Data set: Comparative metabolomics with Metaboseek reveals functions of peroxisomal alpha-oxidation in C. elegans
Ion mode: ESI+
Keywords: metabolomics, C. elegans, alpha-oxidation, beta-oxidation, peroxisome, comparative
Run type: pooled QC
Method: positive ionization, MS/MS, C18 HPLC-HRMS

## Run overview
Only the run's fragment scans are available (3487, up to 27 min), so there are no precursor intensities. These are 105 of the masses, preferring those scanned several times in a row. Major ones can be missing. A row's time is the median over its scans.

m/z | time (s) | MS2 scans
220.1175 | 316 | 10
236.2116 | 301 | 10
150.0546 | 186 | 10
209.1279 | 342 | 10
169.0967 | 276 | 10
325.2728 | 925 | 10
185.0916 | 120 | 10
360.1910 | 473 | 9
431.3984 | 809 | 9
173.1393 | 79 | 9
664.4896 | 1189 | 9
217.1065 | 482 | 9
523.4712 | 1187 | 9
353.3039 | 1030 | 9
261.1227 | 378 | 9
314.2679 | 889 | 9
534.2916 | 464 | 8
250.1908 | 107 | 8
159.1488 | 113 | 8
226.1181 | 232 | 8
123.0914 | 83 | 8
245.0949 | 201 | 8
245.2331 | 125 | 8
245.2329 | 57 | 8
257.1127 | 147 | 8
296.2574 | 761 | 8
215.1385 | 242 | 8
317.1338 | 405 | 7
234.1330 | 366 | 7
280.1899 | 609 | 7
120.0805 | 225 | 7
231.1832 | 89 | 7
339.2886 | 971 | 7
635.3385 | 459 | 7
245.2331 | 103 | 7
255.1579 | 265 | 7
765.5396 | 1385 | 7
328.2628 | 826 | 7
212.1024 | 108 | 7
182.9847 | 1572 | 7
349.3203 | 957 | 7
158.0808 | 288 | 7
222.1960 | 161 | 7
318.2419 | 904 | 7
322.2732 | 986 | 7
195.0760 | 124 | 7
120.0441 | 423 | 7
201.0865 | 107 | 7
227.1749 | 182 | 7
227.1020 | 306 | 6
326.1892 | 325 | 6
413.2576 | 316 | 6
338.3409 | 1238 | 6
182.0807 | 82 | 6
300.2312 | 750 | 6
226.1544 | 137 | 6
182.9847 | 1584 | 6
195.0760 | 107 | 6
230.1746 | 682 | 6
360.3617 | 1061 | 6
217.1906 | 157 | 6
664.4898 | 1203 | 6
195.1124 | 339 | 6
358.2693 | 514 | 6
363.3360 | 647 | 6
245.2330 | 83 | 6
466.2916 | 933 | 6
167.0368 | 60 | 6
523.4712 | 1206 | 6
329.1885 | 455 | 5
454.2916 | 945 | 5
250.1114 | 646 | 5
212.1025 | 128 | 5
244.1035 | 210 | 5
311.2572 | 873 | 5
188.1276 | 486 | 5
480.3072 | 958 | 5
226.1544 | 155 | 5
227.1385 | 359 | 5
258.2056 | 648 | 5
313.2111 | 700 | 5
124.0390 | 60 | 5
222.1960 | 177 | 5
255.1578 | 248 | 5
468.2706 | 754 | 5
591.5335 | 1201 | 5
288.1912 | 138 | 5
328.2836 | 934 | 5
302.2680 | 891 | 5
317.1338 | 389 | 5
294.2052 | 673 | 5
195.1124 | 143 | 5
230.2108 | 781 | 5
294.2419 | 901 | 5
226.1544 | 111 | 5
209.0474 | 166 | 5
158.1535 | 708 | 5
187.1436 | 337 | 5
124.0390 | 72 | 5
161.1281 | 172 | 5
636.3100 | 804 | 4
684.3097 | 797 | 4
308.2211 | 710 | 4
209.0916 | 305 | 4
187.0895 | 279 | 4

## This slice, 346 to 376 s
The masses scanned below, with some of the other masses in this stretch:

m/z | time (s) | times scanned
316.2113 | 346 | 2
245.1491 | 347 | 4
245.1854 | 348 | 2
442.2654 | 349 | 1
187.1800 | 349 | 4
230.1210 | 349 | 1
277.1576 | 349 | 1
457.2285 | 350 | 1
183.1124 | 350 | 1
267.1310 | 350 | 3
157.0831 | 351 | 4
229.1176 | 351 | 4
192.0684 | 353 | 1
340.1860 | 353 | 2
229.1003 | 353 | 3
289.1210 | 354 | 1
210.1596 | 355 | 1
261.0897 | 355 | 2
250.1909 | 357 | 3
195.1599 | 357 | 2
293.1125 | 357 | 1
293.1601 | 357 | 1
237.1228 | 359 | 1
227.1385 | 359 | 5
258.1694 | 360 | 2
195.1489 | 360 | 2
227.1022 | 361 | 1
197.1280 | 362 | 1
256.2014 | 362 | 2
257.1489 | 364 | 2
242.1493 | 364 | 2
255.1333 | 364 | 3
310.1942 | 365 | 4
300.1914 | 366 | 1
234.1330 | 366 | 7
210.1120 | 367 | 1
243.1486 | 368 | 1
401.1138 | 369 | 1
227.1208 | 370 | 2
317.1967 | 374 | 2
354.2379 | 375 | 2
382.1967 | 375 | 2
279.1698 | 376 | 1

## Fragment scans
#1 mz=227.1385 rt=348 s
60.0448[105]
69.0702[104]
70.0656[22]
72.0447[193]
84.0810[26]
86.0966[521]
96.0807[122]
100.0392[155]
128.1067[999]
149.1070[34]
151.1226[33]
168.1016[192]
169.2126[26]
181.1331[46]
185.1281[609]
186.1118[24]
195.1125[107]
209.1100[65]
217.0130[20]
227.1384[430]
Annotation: Composition C11H19N2O3+; not identified further.
Assigned peaks: 227.1384 = precursor | 195.1125 = C10H15N2O2+ loss of CH4O | 185.1281 = C9H17N2O2+ loss of C2H2O | 181.1331 = C10H17N2O+ loss of CH2O2 | 168.1016 = C9H14NO2+ loss of C2H5NO | 128.1067 = C7H14NO+ loss of C4H5NO2 | 100.0392 = C4H6NO2+ | 96.0807 = C6H10N+ | 86.0966 = C5H12N+ | 72.0447 = C3H6NO+ | 69.0702 = C5H9+ | 60.0448 = C2H6NO+

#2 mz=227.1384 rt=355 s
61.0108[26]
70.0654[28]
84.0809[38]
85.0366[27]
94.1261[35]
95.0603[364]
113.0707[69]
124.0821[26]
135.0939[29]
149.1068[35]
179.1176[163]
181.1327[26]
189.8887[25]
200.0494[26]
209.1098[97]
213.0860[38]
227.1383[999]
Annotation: Ion C11H19N2O3+, likely [M+H]+ of C11H18N2O3; structure open.
Assigned peaks: 227.1383 = precursor | 181.1327 = C10H17N2O+ loss of CH2O2 | 179.1176 = C10H15N2O+ loss of CH4O2 | 149.1068 = C9H13N2+ loss of C2H6O3 | 113.0707 = C5H9N2O+ | 95.0603 = C5H7N2+ | 84.0809 = C5H10N+ | 70.0654 = C4H8N+

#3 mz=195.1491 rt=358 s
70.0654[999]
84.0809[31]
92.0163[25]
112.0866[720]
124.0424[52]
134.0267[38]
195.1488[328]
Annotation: Tentative composition C11H19N2O+.
Assigned peaks: 195.1488 = precursor | 70.0654 = C4H8N+

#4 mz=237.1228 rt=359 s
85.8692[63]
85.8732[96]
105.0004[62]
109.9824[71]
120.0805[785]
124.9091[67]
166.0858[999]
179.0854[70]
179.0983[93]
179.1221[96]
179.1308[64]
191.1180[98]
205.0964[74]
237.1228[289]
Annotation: Ion C12H17N2O3+, likely [M+H]+ of C12H16N2O3; structure open. Likely class: Carboxylic acids and derivatives.
Assigned peaks: 237.1228 = precursor | 205.0964 = C11H13N2O2+ loss of CH4O | 191.1180 = C11H15N2O+ loss of CH2O2 | 166.0858 = C9H12NO2+ loss of C3H5NO | 120.0805 = C8H10N+
Ranked candidates for C12H16N2O3 [M+H]+: 29% Ala-phe, CC(N)C(=O)NC(Cc1ccccc1)C(=O)O | 71% other

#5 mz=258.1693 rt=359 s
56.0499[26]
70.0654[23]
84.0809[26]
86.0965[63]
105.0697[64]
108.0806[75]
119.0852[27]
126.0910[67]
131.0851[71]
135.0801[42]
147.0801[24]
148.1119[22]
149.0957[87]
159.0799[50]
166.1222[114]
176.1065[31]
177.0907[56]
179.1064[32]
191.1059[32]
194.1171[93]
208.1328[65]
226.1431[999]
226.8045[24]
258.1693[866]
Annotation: Ion C13H24NO4+, likely [M+H]+ of C13H23NO4; structure open.
Assigned peaks: 258.1693 = precursor | 226.1431 = C12H20NO3+ loss of CH4O | 208.1328 = C12H18NO2+ | 194.1171 = C11H16NO2+ | 177.0907 = C11H13O2+ | 166.1222 = C10H16NO+ loss of C3H8O3 | 159.0799 = C11H11O+ | 149.0957 = C10H13O+ | 135.0801 = C9H11O+ | 131.0851 = C10H11+ | 126.0910 = C7H12NO+ | 108.0806 = C7H10N+ | 105.0697 = C8H9+ | 86.0965 = C5H12N+

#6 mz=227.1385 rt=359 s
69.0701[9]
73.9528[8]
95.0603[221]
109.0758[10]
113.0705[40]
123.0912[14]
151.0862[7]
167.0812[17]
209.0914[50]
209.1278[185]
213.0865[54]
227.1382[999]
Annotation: Ion C11H19N2O3+, likely [M+H]+ of C11H18N2O3; structure open.
Assigned peaks: 227.1382 = precursor | 209.1278 = C11H17N2O2+ loss of H2O | 167.0812 = C8H11N2O2+ loss of C3H8O | 123.0912 = C7H11N2+ | 113.0705 = C5H9N2O+ | 109.0758 = C6H9N2+ | 95.0603 = C5H7N2+ | 69.0701 = C5H9+

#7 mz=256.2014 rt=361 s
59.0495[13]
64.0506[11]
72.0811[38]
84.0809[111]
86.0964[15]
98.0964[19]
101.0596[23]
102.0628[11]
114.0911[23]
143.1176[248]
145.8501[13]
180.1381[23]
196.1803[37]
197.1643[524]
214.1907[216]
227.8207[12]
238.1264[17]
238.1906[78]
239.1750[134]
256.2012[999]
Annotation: Tentative composition C13H26N3O2+.
Assigned peaks: 256.2012 = precursor | 239.1750 = C13H23N2O2+ loss of NH3 | 238.1906 = C13H24N3O+ loss of H2O | 214.1907 = C11H24N3O+ loss of C2H2O | 197.1643 = C11H21N2O+ loss of C2H5NO | 196.1803 = C11H22N3+ loss of C2H4O2 | 180.1381 = C11H18NO+ loss of C2H8N2O | 143.1176 = C7H15N2O+ | 114.0911 = C6H12NO+ | 101.0596 = C5H9O2+ | 84.0809 = C5H10N+ | 72.0811 = C4H10N+

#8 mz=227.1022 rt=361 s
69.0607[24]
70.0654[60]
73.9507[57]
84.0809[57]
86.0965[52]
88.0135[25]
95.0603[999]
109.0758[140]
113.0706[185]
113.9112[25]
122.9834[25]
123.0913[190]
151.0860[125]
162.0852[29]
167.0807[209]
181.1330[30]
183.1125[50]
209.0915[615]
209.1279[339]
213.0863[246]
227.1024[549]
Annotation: Ion C10H15N2O4+, likely [M+H]+ of C10H14N2O4; structure open.
Assigned peaks: 227.1024 = precursor | 213.0863 = C9H13N2O4+ loss of CH2 | 209.0915 = C10H13N2O3+ loss of H2O | 183.1125 = C9H15N2O2+ loss of CO2 | 167.0807 = C8H11N2O2+ loss of C2H4O2 | 151.0860 = C8H11N2O+ loss of C2H4O3 | 123.0913 = C7H11N2+ | 113.0706 = C5H9N2O+ | 109.0758 = C6H9N2+ | 95.0603 = C5H7N2+ | 86.0965 = C5H12N+ | 84.0809 = C5H10N+ | 70.0654 = C4H8N+

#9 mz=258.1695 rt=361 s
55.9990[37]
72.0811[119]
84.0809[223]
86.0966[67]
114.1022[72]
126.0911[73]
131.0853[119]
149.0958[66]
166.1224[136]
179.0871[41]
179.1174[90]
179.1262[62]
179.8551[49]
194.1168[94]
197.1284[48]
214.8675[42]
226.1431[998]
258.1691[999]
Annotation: Ion C13H24NO4+, likely [M+H]+ of C13H23NO4; structure open.
Assigned peaks: 258.1691 = precursor | 226.1431 = C12H20NO3+ loss of CH4O | 194.1168 = C11H16NO2+ | 166.1224 = C10H16NO+ loss of C3H8O3 | 149.0958 = C10H13O+ | 131.0853 = C10H11+ | 126.0911 = C7H12NO+ | 86.0966 = C5H12N+ | 84.0809 = C5H10N+ | 72.0811 = C4H10N+

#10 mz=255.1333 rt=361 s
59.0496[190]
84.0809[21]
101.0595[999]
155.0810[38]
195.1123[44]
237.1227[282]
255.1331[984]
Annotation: Composition C12H19N2O4+; not identified further.
Assigned peaks: 255.1331 = precursor | 237.1227 = C12H17N2O3+ loss of H2O | 195.1123 = C10H15N2O2+ loss of C2H4O2 | 101.0595 = C5H9O2+ | 59.0496 = C3H7O+

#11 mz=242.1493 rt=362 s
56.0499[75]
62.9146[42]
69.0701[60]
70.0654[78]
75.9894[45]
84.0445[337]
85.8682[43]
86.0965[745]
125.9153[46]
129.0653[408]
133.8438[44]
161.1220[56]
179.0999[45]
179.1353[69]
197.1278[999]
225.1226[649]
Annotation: Tentatively CC(C)CC1NC(=O)C(CCC(N)=O)NC1=O or a related isomer (C11H19N3O3, [M+H]+).
Assigned peaks: 225.1226 = C11H17N2O3+ loss of NH3 | 197.1278 = C10H17N2O2+ loss of CH3NO | 129.0653 = C5H9N2O2+ | 86.0965 = C5H12N+ | 84.0445 = C4H6NO+ | 70.0654 = C4H8N+ | 69.0701 = C5H9+ | 56.0499 = C3H6N+

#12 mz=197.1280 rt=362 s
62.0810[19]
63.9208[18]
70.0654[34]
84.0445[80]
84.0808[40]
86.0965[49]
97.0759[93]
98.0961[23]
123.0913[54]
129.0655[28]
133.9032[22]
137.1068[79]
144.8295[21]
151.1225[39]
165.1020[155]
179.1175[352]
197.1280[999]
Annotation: Composition C10H17N2O2+; not identified further.
Assigned peaks: 197.1280 = precursor | 179.1175 = C10H15N2O+ loss of H2O | 165.1020 = C9H13N2O+ loss of CH4O | 151.1225 = C9H15N2+ loss of CH2O2 | 137.1068 = C8H13N2+ loss of C2H4O2 | 129.0655 = C5H9N2O2+ loss of C5H8 | 123.0913 = C7H11N2+ loss of C3H6O2 | 98.0961 = C6H12N+ loss of C4H5NO2 | 97.0759 = C5H9N2+ | 86.0965 = C5H12N+ | 84.0808 = C5H10N+ | 84.0445 = C4H6NO+ | 70.0654 = C4H8N+

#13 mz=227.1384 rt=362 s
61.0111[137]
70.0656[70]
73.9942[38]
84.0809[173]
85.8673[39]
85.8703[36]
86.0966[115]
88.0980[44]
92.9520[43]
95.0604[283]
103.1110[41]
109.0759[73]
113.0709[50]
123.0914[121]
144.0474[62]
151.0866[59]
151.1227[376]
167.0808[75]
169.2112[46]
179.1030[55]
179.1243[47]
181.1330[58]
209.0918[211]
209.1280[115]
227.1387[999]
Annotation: Composition C11H19N2O3+; not identified further.
Assigned peaks: 227.1387 = precursor | 209.1280 = C11H17N2O2+ loss of H2O | 181.1330 = C10H17N2O+ loss of CH2O2 | 167.0808 = C8H11N2O2+ loss of C3H8O | 151.1227 = C9H15N2+ loss of C2H4O3 | 151.0866 = C8H11N2O+ loss of C3H8O2 | 123.0914 = C7H11N2+ | 113.0709 = C5H9N2O+ | 109.0759 = C6H9N2+ | 103.1110 = C6H15O+ | 95.0604 = C5H7N2+ | 86.0966 = C5H12N+ | 84.0809 = C5H10N+ | 70.0656 = C4H8N+
Ranked candidates for C11H18N2O3 [M+H]+: 16% CCC(C(=O)O)C(CO)Cc1cncn1C | 84% other

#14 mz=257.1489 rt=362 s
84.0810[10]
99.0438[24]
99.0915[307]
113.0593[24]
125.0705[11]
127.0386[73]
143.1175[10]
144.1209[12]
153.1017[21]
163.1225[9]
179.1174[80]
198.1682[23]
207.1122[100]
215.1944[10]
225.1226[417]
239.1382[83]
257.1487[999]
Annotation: Composition C12H21N2O4+; not identified further.
Assigned peaks: 257.1487 = precursor | 239.1382 = C12H19N2O3+ loss of H2O | 225.1226 = C11H17N2O3+ loss of CH4O | 207.1122 = C11H15N2O2+ | 179.1174 = C10H15N2O+ loss of C2H6O3 | 153.1017 = C8H13N2O+ | 127.0386 = C6H7O3+ | 113.0593 = C6H9O2+ | 99.0915 = C5H11N2+ | 99.0438 = C5H7O2+

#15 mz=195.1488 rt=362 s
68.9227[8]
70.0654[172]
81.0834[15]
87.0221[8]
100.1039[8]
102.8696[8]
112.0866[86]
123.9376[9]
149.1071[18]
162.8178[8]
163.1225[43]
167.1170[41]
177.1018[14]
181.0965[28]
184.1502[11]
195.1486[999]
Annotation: Tentative composition C11H19N2O+.
Assigned peaks: 195.1486 = precursor | 167.1170 = C9H15N2O+ loss of C2H4 | 163.1225 = C10H15N2+ loss of CH4O | 149.1071 = C9H13N2+ loss of C2H6O | 70.0654 = C4H8N+

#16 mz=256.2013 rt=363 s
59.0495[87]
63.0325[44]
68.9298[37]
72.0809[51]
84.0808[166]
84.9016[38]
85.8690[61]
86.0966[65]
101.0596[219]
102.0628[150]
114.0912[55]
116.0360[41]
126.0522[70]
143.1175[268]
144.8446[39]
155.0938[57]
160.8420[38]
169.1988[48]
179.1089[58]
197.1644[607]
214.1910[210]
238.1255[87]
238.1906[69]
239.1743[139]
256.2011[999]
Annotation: Tentative composition C13H26N3O2+.
Assigned peaks: 256.2011 = precursor | 239.1743 = C13H23N2O2+ loss of NH3 | 238.1906 = C13H24N3O+ loss of H2O | 214.1910 = C11H24N3O+ loss of C2H2O | 197.1644 = C11H21N2O+ loss of C2H5NO | 143.1175 = C7H15N2O+ | 114.0912 = C6H12NO+ | 101.0596 = C5H9O2+ | 86.0966 = C5H12N+ | 84.0808 = C5H10N+ | 72.0809 = C4H10N+ | 59.0495 = C3H7O+

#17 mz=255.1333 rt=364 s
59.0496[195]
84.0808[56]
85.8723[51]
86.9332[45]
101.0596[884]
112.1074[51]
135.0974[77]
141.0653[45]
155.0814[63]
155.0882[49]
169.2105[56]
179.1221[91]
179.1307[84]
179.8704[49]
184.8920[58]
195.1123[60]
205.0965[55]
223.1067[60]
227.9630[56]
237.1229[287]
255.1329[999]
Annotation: Tentative composition C12H19N2O4+. May be an in-source fragment.
Assigned peaks: 255.1329 = precursor | 237.1229 = C12H17N2O3+ loss of H2O | 223.1067 = C11H15N2O3+ loss of CH4O | 205.0965 = C11H13N2O2+ | 195.1123 = C10H15N2O2+ loss of C2H4O2 | 155.0814 = C7H11N2O2+ | 141.0653 = C6H9N2O2+ | 101.0596 = C5H9O2+ | 84.0808 = C5H10N+ | 59.0496 = C3H7O+

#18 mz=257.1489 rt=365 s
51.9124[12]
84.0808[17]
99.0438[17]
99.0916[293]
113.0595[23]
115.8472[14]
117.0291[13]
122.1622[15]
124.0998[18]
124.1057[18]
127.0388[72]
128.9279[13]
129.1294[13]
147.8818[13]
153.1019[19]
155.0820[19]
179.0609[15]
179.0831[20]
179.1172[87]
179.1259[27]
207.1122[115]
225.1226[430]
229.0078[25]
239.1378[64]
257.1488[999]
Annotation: Composition C12H21N2O4+; not identified further.
Assigned peaks: 257.1488 = precursor | 239.1378 = C12H19N2O3+ loss of H2O | 225.1226 = C11H17N2O3+ loss of CH4O | 207.1122 = C11H15N2O2+ | 179.1172 = C10H15N2O+ loss of C2H6O3 | 155.0820 = C7H11N2O2+ | 153.1019 = C8H13N2O+ | 127.0388 = C6H7O3+ | 113.0595 = C6H9O2+ | 99.0916 = C5H11N2+ | 84.0808 = C5H10N+

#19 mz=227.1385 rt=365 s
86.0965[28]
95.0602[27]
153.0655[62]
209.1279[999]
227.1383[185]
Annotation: Ion C11H19N2O3+, likely [M+H]+ of C11H18N2O3; structure open.
Assigned peaks: 227.1383 = precursor | 209.1279 = C11H17N2O2+ loss of H2O | 153.0655 = C7H9N2O2+ loss of C4H10O
Ranked candidates for C11H18N2O3 [M+H]+: 11% O=C(O)CCCC1CCC2NC(=O)NC2C1 | 5% 1-(3,5-dimethoxypyrazin-2-yl)-3-methylbutan-1-ol, COc1cnc(C(O)CC(C)C)c(OC)n1 | 5% O=C(O)CCCC1CCCC2NC(=O)NC12 | 4% Cyclo-(L-Pro-4-OH-Leu), CC(C)(O)CC1NC(=O)C2CCCN2C1=O | 75% other

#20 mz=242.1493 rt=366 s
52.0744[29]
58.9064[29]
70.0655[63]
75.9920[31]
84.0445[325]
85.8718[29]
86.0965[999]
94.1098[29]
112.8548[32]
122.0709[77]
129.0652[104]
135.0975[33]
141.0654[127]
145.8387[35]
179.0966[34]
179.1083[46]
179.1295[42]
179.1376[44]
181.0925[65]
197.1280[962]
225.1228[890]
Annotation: Tentatively CC(C)CC1NC(=O)C(CCC(N)=O)NC1=O or a related isomer (C11H19N3O3, [M+H]+).
Assigned peaks: 225.1228 = C11H17N2O3+ loss of NH3 | 197.1280 = C10H17N2O2+ loss of CH3NO | 141.0654 = C6H9N2O2+ | 129.0652 = C5H9N2O2+ | 122.0709 = C6H8N3+ | 86.0965 = C5H12N+ | 84.0445 = C4H6NO+ | 70.0655 = C4H8N+

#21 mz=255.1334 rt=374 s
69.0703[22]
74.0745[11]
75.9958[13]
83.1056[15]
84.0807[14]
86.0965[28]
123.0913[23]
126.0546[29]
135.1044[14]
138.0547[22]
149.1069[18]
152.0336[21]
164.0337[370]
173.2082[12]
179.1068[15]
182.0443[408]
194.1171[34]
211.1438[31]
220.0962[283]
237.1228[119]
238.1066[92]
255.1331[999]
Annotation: Composition C12H19N2O4+; not identified further.
Assigned peaks: 255.1331 = precursor | 238.1066 = C12H16NO4+ loss of NH3 | 237.1228 = C12H17N2O3+ loss of H2O | 220.0962 = C12H14NO3+ loss of H2O + NH3 | 211.1438 = C11H19N2O2+ loss of CO2 | 194.1171 = C11H16NO2+ loss of CH3NO2 | 182.0443 = C8H8NO4+ loss of C4H11N | 152.0336 = C7H6NO3+ | 149.1069 = C9H13N2+ | 138.0547 = C7H8NO2+ | 126.0546 = C6H8NO2+ | 123.0913 = C7H11N2+ | 86.0965 = C5H12N+ | 69.0703 = C5H9+

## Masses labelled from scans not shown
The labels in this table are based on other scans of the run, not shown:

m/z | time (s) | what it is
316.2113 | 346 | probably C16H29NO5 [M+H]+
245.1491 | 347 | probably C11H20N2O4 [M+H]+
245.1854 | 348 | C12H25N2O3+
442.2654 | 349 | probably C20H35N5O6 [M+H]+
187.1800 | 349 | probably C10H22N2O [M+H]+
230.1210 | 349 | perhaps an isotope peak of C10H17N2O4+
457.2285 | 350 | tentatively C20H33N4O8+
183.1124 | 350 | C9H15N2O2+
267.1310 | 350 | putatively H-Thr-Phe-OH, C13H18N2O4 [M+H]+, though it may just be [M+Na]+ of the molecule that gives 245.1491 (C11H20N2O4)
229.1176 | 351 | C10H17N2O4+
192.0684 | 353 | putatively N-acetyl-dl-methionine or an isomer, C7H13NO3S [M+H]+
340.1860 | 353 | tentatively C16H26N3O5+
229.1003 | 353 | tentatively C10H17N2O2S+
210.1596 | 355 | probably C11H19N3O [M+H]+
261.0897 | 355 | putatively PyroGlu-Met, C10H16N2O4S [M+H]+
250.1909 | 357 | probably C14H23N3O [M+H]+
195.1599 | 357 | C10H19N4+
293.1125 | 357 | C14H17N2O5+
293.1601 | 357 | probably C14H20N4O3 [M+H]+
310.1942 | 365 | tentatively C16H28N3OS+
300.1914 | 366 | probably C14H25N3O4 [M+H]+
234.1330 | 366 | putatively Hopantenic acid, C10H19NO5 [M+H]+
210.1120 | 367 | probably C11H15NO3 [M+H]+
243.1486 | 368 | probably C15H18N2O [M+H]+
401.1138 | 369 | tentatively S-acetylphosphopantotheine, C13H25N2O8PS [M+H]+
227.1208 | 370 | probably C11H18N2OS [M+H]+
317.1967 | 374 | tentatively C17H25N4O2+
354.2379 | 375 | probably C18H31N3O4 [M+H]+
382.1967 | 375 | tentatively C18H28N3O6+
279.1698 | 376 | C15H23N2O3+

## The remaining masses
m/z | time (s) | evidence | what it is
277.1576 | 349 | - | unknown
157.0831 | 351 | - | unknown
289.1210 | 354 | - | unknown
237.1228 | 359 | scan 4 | probably C12H16N2O3 [M+H]+
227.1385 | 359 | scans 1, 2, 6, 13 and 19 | probably C11H18N2O3 [M+H]+
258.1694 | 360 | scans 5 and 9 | probably C13H23NO4 [M+H]+
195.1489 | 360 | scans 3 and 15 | tentatively C11H19N2O+
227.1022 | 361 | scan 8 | probably C10H14N2O4 [M+H]+
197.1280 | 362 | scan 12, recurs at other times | C10H17N2O2+ (perhaps background, or a peak's tail)
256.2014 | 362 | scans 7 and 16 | tentatively C13H26N3O2+
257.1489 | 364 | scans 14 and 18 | C12H21N2O4+
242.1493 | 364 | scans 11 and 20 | tentatively CC(C)CC1NC(=O)C(CCC(N)=O)NC1=O or an isomer, C11H19N3O3 [M+H]+
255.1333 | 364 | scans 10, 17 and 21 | C12H19N2O4+